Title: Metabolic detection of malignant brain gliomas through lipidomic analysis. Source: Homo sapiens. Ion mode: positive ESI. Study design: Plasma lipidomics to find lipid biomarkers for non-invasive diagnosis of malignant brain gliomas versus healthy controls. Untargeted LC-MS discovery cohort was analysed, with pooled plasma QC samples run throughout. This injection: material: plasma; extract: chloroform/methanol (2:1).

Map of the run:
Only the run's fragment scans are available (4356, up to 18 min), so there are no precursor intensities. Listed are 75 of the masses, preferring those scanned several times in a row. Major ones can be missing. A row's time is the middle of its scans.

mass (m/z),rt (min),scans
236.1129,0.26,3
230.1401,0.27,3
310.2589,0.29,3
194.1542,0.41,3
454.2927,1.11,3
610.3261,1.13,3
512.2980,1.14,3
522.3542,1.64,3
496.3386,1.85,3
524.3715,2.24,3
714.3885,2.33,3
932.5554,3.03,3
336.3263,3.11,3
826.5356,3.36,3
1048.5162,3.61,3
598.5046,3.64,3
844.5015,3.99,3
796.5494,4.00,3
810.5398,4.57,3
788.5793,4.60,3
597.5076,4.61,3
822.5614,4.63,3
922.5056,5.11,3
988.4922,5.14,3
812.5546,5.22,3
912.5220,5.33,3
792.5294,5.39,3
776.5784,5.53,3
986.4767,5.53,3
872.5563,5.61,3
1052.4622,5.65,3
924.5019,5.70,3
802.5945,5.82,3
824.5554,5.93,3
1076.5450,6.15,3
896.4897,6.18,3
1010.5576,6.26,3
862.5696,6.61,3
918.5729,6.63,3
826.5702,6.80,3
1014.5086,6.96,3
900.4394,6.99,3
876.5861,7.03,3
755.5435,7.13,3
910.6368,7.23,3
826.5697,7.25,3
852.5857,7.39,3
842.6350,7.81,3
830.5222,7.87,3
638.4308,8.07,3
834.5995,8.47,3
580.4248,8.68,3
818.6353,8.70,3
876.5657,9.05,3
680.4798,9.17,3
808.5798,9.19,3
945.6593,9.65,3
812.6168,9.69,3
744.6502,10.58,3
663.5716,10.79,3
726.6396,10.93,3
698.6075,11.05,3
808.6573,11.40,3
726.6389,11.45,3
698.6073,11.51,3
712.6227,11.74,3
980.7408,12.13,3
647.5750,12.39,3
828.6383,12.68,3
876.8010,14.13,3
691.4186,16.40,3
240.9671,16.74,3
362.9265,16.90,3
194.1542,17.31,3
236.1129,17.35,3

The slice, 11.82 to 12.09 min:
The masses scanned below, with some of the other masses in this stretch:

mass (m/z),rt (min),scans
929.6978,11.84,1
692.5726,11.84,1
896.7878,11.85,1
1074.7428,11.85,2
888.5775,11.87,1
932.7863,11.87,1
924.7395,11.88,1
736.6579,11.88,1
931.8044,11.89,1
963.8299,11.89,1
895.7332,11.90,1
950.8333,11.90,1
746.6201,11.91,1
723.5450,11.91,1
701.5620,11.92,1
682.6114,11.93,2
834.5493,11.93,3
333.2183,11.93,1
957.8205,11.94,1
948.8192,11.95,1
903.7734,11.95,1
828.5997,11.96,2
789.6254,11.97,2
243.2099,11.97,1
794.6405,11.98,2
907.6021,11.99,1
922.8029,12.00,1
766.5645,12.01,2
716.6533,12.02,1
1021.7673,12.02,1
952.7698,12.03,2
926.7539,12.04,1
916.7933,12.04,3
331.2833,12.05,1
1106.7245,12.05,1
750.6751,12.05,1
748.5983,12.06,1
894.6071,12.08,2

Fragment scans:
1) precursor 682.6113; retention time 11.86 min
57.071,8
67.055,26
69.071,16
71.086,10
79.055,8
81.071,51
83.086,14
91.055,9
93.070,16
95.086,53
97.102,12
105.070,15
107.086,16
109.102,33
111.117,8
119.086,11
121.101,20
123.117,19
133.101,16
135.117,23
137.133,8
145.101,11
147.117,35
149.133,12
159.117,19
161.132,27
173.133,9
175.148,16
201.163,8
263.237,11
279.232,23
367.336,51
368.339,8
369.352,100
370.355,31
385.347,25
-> Probably CE 18:2;O, C45H76O3, as [M+NH4]+. (p = 0.82)

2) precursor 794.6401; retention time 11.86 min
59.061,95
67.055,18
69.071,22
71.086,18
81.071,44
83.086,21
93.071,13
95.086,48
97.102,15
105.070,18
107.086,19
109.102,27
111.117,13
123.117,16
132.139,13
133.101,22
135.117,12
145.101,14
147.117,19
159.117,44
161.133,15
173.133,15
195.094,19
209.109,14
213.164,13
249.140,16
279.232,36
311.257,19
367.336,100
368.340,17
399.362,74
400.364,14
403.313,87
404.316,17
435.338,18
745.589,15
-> Low-mass fragments fit 109.102 C8H13+, 95.086 C7H11+, 81.071 C6H9+, 69.071 C5H9+, 59.061 C2H7N2+. Formula: undetermined. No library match.

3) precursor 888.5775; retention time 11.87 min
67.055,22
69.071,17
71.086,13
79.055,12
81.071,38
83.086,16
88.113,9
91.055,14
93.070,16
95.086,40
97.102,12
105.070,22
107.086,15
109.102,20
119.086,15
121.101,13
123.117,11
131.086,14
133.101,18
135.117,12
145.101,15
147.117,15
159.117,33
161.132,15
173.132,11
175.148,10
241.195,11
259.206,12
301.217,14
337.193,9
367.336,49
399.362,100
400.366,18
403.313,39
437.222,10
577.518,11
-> Low-mass fragments fit 109.102 C8H13+, 105.070 C8H9+, 95.086 C7H11+, 81.071 C6H9+, 67.055 C5H7+. Formula: undetermined. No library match.

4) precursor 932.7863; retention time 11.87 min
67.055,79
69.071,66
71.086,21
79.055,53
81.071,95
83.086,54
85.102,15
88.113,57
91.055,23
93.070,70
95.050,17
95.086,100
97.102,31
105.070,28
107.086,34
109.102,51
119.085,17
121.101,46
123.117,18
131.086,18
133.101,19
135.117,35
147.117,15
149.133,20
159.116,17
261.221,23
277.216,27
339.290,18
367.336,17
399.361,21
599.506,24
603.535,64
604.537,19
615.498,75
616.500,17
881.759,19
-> Assigned product ions: 615.498 C39H67O5+, 95.086 C7H11+, 81.071 C6H9+, 67.055 C5H7+. Ion formula probably C57H106NO8+. (p = 0.78)

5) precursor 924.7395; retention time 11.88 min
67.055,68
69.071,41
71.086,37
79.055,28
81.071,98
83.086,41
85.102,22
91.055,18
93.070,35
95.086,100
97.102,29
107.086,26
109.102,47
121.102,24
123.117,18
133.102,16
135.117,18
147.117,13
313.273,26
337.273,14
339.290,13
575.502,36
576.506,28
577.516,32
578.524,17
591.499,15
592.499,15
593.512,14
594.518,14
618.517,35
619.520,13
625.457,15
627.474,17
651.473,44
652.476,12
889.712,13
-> Ion formula probably C56H100NaO8+. The selected precursor is its M+1 isotope peak. (p = 0.56)

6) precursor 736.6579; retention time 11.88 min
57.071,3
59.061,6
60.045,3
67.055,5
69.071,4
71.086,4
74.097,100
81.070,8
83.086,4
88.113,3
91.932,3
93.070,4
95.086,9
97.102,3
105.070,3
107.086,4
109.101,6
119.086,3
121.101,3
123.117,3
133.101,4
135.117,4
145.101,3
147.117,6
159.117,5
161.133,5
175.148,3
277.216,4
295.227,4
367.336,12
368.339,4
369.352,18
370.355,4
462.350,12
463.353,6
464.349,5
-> Ion formula probably C49H86NO3+. (p = 0.74)

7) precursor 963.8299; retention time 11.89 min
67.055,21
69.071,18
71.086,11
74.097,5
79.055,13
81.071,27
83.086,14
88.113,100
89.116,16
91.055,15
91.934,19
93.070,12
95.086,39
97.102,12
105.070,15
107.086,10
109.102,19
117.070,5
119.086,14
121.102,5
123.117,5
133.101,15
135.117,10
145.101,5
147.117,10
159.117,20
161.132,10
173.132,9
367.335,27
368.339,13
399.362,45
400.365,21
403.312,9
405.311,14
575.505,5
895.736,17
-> Ion formula probably C58H111N2O8+. This ion alone may not settle the call. (p = 0.64)

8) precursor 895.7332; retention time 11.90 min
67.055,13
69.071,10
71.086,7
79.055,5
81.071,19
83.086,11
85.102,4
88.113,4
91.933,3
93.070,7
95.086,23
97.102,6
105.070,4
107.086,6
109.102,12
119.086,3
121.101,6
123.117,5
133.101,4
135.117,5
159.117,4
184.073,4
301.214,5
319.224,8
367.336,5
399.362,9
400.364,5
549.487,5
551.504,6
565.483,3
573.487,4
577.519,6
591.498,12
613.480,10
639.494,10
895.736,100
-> Ion formula probably C55H100NaO7+.

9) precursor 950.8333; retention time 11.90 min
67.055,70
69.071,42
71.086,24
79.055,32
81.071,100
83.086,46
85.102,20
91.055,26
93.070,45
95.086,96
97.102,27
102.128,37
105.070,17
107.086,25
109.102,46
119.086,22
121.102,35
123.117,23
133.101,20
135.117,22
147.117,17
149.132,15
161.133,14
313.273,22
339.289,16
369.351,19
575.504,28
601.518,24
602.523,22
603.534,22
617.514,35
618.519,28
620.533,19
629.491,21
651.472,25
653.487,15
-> Low-mass fragments fit 109.102 C8H13+, 95.086 C7H11+, 83.086 C6H11+, 81.071 C6H9+, 67.055 C5H7+. Formula: undetermined. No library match.

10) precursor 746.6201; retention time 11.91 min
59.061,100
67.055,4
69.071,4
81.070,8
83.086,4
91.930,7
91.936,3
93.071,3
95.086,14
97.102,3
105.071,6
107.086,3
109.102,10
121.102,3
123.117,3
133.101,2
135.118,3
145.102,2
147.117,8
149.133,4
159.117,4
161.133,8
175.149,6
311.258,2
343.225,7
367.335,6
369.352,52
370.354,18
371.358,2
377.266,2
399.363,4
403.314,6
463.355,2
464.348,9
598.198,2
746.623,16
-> Low-mass fragments fit 147.117 C11H15+, 109.102 C8H13+, 95.086 C7H11+, 81.070 C6H9+, 59.061 C2H7N2+. Formula: undetermined. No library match.

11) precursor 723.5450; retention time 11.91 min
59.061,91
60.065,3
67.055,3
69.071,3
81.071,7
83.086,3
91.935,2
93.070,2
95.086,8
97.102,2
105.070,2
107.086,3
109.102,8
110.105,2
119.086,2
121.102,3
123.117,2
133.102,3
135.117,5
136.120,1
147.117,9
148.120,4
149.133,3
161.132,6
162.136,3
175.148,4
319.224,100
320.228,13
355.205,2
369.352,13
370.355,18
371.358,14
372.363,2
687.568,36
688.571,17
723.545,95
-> Mass differences fit HCl to 687.568. Low-mass fragments fit 135.117 C10H15+, 109.102 C8H13+, 95.086 C7H11+, 81.071 C6H9+, 59.061 C2H7N2+. Formula: undetermined. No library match.

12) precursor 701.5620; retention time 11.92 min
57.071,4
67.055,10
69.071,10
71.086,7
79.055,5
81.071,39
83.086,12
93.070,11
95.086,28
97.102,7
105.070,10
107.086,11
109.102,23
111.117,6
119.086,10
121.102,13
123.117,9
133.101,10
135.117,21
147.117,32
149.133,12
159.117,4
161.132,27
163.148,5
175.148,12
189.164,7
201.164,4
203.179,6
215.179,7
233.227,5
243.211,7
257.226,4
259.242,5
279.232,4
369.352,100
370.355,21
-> Low-mass fragments fit 135.117 C10H15+, 121.102 C9H13+, 109.102 C8H13+, 95.086 C7H11+, 81.071 C6H9+. Formula: undetermined. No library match.

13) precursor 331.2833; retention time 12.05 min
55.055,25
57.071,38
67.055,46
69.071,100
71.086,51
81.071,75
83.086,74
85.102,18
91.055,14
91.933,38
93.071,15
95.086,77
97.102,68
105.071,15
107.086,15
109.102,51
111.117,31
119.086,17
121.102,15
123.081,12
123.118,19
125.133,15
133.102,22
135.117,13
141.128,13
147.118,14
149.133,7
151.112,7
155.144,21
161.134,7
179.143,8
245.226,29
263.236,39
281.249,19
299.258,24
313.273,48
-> Mass differences fit H2O to 313.273, CH4O to 299.258. Likely formula C19H38O4 ([M+H]+, ion C19H39O4+). (p = 0.97).
Candidates for C19H38O4 [M+H]+, with the chance of each: methyl 9,18-dihydroxyoctadecanoate, COC(=O)CCCCCCCC(O)CCCCCCCCCO (0.18); methyl 10,18-dihydroxyoctadecanoate, COC(=O)CCCCCCCCC(O)CCCCCCCCO (0.16); methyl 9,10-dihydroxyoctadecanoate, CCCCCCCCC(O)C(O)CCCCCCCC(=O)OC (0.04); other (0.62)

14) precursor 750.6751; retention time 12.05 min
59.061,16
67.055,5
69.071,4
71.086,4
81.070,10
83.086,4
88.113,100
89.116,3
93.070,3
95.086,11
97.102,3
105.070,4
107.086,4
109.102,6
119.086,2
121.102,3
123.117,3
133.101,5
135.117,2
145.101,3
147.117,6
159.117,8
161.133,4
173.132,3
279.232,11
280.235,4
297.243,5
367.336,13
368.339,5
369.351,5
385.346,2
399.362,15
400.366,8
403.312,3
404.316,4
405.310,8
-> Low-mass fragments fit 109.102 C8H13+, 95.086 C7H11+, 88.113 C5H14N+, 81.070 C6H9+, 59.061 C2H7N2+. Formula: undetermined. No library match.

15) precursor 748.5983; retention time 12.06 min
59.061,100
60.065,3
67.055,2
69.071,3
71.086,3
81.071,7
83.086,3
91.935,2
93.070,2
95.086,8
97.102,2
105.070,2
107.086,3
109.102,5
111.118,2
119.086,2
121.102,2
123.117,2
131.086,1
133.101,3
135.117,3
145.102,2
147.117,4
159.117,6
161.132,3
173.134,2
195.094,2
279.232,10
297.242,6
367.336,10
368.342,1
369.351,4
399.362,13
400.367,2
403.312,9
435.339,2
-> Low-mass fragments fit 159.117 C12H15+, 95.086 C7H11+, 81.071 C6H9+, 59.061 C2H7N2+. Formula: undetermined. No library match.

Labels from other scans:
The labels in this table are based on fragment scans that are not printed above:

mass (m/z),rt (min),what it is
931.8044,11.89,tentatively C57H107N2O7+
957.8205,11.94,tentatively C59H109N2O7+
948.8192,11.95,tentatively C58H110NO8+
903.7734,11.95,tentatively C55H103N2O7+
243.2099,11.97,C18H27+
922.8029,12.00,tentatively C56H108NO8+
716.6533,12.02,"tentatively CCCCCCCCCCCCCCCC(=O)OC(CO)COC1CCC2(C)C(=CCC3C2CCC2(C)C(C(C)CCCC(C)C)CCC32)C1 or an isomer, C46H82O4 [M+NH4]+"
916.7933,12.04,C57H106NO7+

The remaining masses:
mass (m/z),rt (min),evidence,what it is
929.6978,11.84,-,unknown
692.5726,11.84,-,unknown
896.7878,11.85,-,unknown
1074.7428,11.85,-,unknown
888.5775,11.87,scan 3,unknown
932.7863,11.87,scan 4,tentatively C57H106NO8+
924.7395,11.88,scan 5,perhaps an isotope peak of C56H100NaO8+
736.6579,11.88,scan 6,tentatively C49H86NO3+
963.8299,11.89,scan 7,tentatively C58H111N2O8+
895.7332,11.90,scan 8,tentatively C55H100NaO7+
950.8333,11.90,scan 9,unknown
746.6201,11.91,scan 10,unknown
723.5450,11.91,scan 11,unknown
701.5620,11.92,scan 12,unknown
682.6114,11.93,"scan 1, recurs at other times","likely CE 18:2;O, C45H76O3 [M+NH4]+ (perhaps background, or a peak's tail)"
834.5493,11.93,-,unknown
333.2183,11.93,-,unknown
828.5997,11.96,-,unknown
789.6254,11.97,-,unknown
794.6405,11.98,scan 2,unknown
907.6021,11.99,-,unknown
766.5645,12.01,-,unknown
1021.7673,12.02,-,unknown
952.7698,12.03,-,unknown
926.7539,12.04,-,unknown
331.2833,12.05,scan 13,probably C19H38O4 [M+H]+
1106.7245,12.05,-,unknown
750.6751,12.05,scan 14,unknown
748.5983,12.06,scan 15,unknown
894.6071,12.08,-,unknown